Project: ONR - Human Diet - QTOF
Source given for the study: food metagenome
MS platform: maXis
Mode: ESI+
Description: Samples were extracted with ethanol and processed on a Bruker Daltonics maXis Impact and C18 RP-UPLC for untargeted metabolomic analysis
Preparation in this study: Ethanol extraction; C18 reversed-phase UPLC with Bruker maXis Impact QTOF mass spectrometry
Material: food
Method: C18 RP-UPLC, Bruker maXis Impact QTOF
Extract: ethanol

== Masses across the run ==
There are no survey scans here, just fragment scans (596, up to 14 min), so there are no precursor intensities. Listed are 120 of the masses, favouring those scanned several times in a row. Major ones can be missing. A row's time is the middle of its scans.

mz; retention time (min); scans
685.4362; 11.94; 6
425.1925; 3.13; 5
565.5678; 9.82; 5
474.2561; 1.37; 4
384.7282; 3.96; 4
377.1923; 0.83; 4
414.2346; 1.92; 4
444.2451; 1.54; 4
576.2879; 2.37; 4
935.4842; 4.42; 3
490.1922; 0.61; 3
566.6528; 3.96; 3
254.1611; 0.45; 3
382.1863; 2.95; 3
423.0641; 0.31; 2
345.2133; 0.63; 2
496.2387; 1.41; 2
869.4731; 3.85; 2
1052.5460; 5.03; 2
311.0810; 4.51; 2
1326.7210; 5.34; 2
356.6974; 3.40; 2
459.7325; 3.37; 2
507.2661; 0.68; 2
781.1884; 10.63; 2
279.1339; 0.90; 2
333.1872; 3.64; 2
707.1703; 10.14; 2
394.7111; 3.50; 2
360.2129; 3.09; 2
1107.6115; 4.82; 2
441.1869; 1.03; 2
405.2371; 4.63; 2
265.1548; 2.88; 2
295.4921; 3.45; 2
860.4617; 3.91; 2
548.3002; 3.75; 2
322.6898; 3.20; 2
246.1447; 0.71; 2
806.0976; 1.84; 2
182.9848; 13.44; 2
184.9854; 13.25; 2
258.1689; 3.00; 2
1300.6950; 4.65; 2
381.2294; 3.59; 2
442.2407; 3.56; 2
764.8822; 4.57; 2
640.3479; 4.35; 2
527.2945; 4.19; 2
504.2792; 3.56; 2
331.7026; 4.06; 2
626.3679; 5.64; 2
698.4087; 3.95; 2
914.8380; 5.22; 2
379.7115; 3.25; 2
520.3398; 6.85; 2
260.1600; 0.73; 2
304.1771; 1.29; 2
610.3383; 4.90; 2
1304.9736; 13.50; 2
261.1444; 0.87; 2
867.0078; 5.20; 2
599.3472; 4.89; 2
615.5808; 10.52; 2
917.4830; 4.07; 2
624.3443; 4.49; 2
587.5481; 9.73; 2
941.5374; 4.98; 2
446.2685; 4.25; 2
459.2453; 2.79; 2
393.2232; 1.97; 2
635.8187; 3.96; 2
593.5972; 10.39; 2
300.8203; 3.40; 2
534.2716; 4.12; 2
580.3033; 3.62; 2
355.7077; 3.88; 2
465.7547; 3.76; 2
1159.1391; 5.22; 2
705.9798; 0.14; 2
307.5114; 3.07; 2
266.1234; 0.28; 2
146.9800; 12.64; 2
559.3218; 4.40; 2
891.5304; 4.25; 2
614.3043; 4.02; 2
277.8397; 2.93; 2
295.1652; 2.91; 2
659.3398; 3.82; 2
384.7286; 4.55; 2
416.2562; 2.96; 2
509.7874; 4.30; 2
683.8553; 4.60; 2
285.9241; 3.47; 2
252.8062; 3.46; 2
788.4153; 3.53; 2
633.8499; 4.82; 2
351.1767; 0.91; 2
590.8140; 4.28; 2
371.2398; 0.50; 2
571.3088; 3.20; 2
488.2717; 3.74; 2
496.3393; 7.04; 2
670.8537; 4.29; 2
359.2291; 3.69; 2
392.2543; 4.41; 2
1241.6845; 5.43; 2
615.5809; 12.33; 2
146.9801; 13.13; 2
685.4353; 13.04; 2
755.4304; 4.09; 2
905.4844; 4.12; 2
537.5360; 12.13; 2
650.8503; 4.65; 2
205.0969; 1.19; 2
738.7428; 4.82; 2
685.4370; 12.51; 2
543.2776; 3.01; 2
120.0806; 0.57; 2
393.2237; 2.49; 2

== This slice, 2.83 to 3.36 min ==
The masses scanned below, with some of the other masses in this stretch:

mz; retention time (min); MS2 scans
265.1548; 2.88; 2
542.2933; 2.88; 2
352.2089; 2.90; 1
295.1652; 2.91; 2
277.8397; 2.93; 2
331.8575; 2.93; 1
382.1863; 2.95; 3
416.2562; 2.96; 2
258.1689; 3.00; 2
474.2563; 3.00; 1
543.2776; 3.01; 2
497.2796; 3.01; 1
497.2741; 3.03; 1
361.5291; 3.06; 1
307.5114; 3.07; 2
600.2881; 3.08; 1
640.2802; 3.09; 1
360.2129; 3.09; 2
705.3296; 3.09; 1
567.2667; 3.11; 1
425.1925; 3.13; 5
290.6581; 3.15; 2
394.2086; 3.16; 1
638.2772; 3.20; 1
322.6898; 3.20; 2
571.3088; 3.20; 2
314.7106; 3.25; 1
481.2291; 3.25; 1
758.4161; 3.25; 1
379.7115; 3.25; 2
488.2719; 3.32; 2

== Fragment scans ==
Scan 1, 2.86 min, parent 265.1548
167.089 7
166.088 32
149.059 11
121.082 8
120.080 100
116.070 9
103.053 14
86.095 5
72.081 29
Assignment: [M+H]+ of C14H20N2O3; probably Phenylalanylvaline, CC(C)C(NC(=O)C(N)Cc1ccccc1)C(=O)O or a near isomer. Confidence 0.74. Likely class: Carboxylic acids and derivatives. A better scan would help confirm this.
Annotated peaks:
149.059 C9H9O2+
120.080 C8H10N+
116.070 C5H10NO2+
103.053 C8H7+
72.081 C4H10N+

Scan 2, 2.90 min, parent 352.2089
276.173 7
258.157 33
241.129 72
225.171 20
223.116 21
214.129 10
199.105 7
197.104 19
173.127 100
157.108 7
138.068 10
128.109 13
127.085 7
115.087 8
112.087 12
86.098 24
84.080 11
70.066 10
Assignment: Fragments with one fitting formula: 157.108 C6H13N4O+, 115.087 C5H11N2O+, 112.087 C5H10N3+, 84.080 C5H10N+.

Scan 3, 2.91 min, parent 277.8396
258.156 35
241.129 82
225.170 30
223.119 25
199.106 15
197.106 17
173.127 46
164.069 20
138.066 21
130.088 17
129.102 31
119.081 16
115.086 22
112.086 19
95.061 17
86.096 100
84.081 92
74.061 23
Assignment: Unassigned.

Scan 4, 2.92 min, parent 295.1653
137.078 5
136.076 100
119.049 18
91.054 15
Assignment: H-Tyr-Leu-OH, CC(C)CC(NC(=O)C(N)Cc1ccc(O)cc1)C(=O)O or a close isomer (C15H22N2O4, [M+H]+). Confidence 0.95. Likely class: Carboxylic acids and derivatives.
Annotated peaks:
136.076 C8H10NO+
119.049 C8H7O+
91.054 C7H7+
Chance of each structure for C15H22N2O4 [M+H]+:
H-Tyr-Leu-OH, CC(C)CC(NC(=O)C(N)Cc1ccc(O)cc1)C(=O)O: 0.41
H-Tyr-Ile-OH, CCC(C)C(NC(=O)C(N)Cc1ccc(O)cc1)C(=O)O: 0.09
other: 0.50

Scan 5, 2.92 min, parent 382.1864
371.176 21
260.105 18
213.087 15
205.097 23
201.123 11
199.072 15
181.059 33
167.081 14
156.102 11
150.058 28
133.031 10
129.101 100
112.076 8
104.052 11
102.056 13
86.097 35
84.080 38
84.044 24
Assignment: Fragments with one fitting formula: 156.102 C8H14NO2+, 112.076 C6H10NO+, 86.097 C5H12N+, 84.080 C5H10N+, 84.044 C4H6NO+. Often a marker: 86.097 (leucine or isoleucine immonium), 84.080 (lysine or pipecolate immonium), 84.044 (glutamate or glutamine fragment); isomers are possible.

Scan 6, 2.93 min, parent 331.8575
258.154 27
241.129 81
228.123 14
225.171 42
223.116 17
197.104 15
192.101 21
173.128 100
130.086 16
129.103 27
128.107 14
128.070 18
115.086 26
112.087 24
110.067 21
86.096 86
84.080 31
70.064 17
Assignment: Fragments with one fitting formula: 130.086 C6H12NO2+, 128.107 C7H14NO+, 115.086 C5H11N2O+, 86.096 C5H12N+, 84.080 C5H10N+. Often a marker: 86.096 (leucine or isoleucine immonium), 84.080 (lysine or pipecolate immonium); isomers are possible.

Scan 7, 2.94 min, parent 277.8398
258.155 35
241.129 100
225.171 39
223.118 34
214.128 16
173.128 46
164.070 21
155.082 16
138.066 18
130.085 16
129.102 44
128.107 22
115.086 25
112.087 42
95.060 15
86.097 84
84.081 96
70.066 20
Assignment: No annotation.

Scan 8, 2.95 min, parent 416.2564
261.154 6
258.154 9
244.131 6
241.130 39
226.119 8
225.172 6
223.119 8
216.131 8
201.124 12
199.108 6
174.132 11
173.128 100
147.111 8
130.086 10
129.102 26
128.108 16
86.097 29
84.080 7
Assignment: Fragments with one fitting formula: 173.128 C8H17N2O2+, 130.086 C6H12NO2+, 129.102 C6H13N2O+, 86.097 C5H12N+, 84.080 C5H10N+. Often a marker: 86.097 (leucine or isoleucine immonium); isomers are possible.

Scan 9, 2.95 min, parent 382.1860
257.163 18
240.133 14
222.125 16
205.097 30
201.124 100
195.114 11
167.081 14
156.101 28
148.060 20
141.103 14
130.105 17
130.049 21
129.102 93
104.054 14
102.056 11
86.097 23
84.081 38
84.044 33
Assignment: Fragments with one fitting formula: 167.081 C8H11N2O2+, 86.097 C5H12N+, 84.081 C5H10N+, 84.044 C4H6NO+. Often a marker: 86.097 (leucine or isoleucine immonium), 84.081 (lysine or pipecolate immonium), 84.044 (glutamate or glutamine fragment); isomers are possible.

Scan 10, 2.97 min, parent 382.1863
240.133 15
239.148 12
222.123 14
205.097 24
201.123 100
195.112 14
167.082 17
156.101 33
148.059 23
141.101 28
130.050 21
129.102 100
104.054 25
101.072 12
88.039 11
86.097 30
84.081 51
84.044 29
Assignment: Fragments with one fitting formula: 167.082 C8H11N2O2+, 130.050 C5H8NO3+, 129.102 C6H13N2O+, 88.039 C3H6NO2+, 84.081 C5H10N+, 84.044 C4H6NO+. Often a marker: 84.081 (lysine or pipecolate immonium), 84.044 (glutamate or glutamine fragment); isomers are possible.

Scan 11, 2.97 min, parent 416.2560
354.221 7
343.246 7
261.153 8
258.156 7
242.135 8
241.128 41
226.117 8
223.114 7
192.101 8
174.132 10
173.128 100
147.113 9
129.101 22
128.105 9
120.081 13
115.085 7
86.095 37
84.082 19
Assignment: Fragments with one fitting formula: 173.128 C8H17N2O2+, 147.113 C6H15N2O2+, 120.081 C8H10N+.

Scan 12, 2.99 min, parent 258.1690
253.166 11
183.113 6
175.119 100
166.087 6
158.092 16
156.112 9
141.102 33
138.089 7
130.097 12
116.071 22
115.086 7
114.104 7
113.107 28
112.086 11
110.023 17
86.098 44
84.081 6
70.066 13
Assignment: Tentative composition C13H24NO4+. This spectrum alone may not be enough to confirm it. Some main peaks are unassigned, so the spectrum may be mixed.

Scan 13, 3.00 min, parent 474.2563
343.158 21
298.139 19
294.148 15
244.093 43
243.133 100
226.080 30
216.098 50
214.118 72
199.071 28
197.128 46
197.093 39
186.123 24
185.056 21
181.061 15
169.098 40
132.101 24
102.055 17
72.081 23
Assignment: C20H36N5O8+; most likely C20H35N5O8 as [M+H]+. No structure assigned. Confidence 0.97.
Annotated peaks:
298.139 C13H20N3O5+
244.093 C9H14N3O5+
243.133 C11H19N2O4+
216.098 C8H14N3O4+
214.118 C9H16N3O3+
199.071 C8H11N2O4+
197.128 C10H17N2O2+
197.093 C9H13N2O3+
186.123 C8H16N3O2+
185.056 C7H9N2O4+
181.061 C8H9N2O3+
169.098 C8H13N2O2+
132.101 C6H14NO2+
102.055 C4H8NO2+
72.081 C4H10N+
Chance of each structure for C20H35N5O8 [M+H]+:
CC(C)CC(NC(=O)C(CCC(=O)O)NC(=O)C(CC(N)=O)NC(=O)C(N)C(C)C)C(=O)O (in silico): 0.11
CCC(C)C(NC(=O)C(CCC(=O)O)NC(=O)C(CC(N)=O)NC(=O)C(N)C(C)C)C(=O)O (in silico): 0.04
other: 0.85

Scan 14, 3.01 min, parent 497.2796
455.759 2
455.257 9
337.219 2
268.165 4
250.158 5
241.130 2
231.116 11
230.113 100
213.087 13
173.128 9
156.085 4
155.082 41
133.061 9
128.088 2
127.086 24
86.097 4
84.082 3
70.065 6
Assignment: Fragments with one fitting formula: 173.128 C8H17N2O2+, 155.082 C7H11N2O2+, 70.065 C4H8N+. Formula candidates: C24H41N4O5S+, score 0.46.

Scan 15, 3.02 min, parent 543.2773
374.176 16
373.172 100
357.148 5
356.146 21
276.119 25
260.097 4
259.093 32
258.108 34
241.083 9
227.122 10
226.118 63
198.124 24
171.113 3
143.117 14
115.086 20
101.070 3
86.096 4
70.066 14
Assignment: C23H39N6O9+; most likely C23H38N6O9 as [M+H]+. No structure assigned. Confidence 0.98.
Annotated peaks:
373.172 C15H25N4O7+
356.146 C15H22N3O7+
276.119 C10H18N3O6+
259.093 C10H15N2O6+
258.108 C10H16N3O5+
226.118 C10H16N3O3+
198.124 C9H16N3O2+
143.117 C7H15N2O+
115.086 C5H11N2O+
70.066 C4H8N+
Chance of each structure for C23H38N6O9 [M+H]+:
CCC(C)C(NC(=O)CN)C(=O)N1CCCC1C(=O)NC(CCC(N)=O)C(=O)NC(CCC(=O)O)C(=O)O (in silico): 0.12
CC(C)CC(NC(=O)CN)C(=O)N1CCCC1C(=O)NC(CCC(N)=O)C(=O)NC(CCC(=O)O)C(=O)O (in silico): 0.09
other: 0.79

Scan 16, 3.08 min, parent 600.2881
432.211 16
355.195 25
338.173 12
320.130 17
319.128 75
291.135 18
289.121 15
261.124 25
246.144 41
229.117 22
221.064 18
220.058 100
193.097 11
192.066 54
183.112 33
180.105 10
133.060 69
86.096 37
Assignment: Unassigned.

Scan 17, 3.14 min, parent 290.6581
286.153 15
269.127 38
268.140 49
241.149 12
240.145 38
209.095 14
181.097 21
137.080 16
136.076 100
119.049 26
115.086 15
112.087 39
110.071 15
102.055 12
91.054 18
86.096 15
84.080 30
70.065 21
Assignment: Fragments with one fitting formula: 86.096 C5H12N+, 84.080 C5H10N+, 70.065 C4H8N+. Often a marker: 84.080 (lysine or pipecolate immonium), 70.065 (proline immonium); isomers are possible.

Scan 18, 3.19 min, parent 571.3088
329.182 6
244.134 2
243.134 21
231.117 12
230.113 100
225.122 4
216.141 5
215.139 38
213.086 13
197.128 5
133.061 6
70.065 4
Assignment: C25H43N6O9+; most likely C25H42N6O9 as [M+H]+. No structure assigned. Confidence 0.99. Likely class: Polypeptides.
Annotated peaks:
243.134 C11H19N2O4+
230.113 C9H16N3O4+
215.139 C10H19N2O3+
213.086 C9H13N2O4+
197.128 C10H17N2O2+
133.061 C4H9N2O3+
70.065 C4H8N+
Chance of each structure for C25H42N6O9 [M+H]+:
CCC(C)C(NC(=O)C(N)CCC(=O)O)C(=O)NC(C(=O)N1CCCC1C(=O)NC(CC(N)=O)C(=O)O)C(C)C: 0.49
other: 0.51

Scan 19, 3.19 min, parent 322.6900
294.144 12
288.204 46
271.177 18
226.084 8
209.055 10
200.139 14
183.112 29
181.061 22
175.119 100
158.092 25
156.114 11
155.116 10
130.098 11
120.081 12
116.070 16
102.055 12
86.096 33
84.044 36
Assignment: Fragments with one fitting formula: 120.081 C8H10N+, 116.070 C5H10NO2+, 102.055 C4H8NO2+, 86.096 C5H12N+, 84.044 C4H6NO+. Often a marker: 86.096 (leucine or isoleucine immonium), 84.044 (glutamate or glutamine fragment); isomers are possible.

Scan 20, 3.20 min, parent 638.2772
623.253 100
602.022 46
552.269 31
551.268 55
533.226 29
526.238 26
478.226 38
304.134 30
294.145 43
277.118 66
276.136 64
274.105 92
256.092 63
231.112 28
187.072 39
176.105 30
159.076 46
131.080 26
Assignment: Fragments with one fitting formula: 159.076 C6H11N2O3+.

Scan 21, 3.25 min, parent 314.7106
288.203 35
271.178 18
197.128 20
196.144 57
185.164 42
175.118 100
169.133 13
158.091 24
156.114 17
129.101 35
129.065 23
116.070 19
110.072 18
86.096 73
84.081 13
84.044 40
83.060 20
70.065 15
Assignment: Fragments with one fitting formula: 86.096 C5H12N+, 84.081 C5H10N+, 84.044 C4H6NO+, 83.060 C4H7N2+, 70.065 C4H8N+. Often a marker: 86.096 (leucine or isoleucine immonium), 84.044 (glutamate or glutamine fragment), 70.065 (proline immonium); isomers are possible.

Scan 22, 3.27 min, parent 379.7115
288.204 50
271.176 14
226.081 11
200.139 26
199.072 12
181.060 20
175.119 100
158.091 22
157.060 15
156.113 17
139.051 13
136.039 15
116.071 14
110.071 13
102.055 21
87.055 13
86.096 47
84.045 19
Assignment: Fragments with one fitting formula: 156.113 C7H14N3O+, 139.051 C6H7N2O2+, 110.071 C5H8N3+, 102.055 C4H8NO2+, 87.055 C3H7N2O+, 86.096 C5H12N+, 84.045 C4H6NO+. Often a marker: 86.096 (leucine or isoleucine immonium), 84.045 (glutamate or glutamine fragment); isomers are possible.

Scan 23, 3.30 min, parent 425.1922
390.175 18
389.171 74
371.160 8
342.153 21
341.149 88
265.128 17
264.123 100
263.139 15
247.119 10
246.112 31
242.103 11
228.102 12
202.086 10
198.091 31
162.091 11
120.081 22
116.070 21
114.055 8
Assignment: C20H29N2O8+; most likely C20H28N2O8 as [M+H]+. No structure assigned. Confidence 0.99. Likely class: Carboxylic acids and derivatives.
Annotated peaks:
389.171 C20H25N2O6+ loss of 2 H2O
371.160 C20H23N2O5+ loss of 3 H2O
341.149 C19H21N2O4+
264.123 C14H18NO4+
263.139 C14H19N2O3+
246.112 C14H16NO3+
242.103 C11H16NO5+
228.102 C14H14NO2+
202.086 C12H12NO2+
198.091 C13H12NO+
162.091 C10H12NO+
120.081 C8H10N+
116.070 C5H10NO2+
114.055 C5H8NO2+
Chance of each structure for C20H28N2O8 [M+H]+:
O=C(CNC(Cc1ccccc1)C(=O)N1CCCC1C(=O)O)C(O)C(O)C(O)CO (in silico): 0.19
O=C(O)C1CCCN1C(=O)C(Cc1ccccc1)NCC1(O)OC(CO)C(O)C1O (in silico): 0.04
other: 0.77

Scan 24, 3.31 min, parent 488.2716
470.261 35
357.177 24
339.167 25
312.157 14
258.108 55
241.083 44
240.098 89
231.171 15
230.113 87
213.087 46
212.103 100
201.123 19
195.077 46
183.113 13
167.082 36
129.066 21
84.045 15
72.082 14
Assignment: C21H38N5O8+; most likely C21H37N5O8 as [M+H]+. No structure assigned. Confidence 0.98.
Annotated peaks:
470.261 C21H36N5O7+ loss of H2O
357.177 C15H25N4O6+
339.167 C15H23N4O5+
312.157 C16H24O6+•
258.108 C10H16N3O5+
240.098 C10H14N3O4+
231.171 C11H23N2O3+
230.113 C9H16N3O4+
213.087 C9H13N2O4+
212.103 C9H14N3O3+
201.123 C9H17N2O3+
195.077 C9H11N2O3+
183.113 C9H15N2O2+
167.082 C8H11N2O2+
129.066 C5H9N2O2+
84.045 C4H6NO+
72.082 C4H10N+
Chance of each structure for C21H37N5O8 [M+H]+:
CC(C)CC(NC(=O)C(NC(=O)C(CCC(=O)O)NC(=O)C(N)CCC(N)=O)C(C)C)C(=O)O (in silico): 0.08
CCC(C)C(NC(=O)C(NC(=O)C(CCC(=O)O)NC(=O)C(N)CCC(N)=O)C(C)C)C(=O)O (in silico): 0.05
other: 0.87

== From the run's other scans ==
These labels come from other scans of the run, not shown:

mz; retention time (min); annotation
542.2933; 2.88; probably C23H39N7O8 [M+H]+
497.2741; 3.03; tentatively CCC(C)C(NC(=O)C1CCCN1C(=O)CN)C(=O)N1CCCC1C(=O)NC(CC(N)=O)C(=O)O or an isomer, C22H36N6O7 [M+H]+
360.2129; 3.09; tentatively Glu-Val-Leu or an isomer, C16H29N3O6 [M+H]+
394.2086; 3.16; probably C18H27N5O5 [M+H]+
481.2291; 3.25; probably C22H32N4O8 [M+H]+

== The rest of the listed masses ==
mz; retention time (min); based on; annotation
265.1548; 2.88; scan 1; likely Phenylalanylvaline or an isomer, C14H20N2O3 [M+H]+
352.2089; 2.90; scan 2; no label
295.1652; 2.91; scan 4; H-Tyr-Leu-OH or an isomer, C15H22N2O4 [M+H]+
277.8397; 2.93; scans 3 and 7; no label
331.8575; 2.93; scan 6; no label
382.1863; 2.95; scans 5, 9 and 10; no label
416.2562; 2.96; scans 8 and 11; no label
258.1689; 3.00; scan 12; tentatively C13H24NO4+ (the spectrum may be mixed)
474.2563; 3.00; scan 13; probably C20H35N5O8 [M+H]+
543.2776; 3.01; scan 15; probably C23H38N6O9 [M+H]+
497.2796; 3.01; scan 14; no label
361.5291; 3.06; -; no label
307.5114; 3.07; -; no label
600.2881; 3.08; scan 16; no label
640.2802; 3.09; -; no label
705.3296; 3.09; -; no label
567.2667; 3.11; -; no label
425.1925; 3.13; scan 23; probably C20H28N2O8 [M+H]+
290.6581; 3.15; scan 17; no label
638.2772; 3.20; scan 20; no label
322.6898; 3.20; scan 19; no label
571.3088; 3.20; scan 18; probably C25H42N6O9 [M+H]+
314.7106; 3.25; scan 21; no label
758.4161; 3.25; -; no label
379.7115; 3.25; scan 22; no label
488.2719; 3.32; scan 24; probably C21H37N5O8 [M+H]+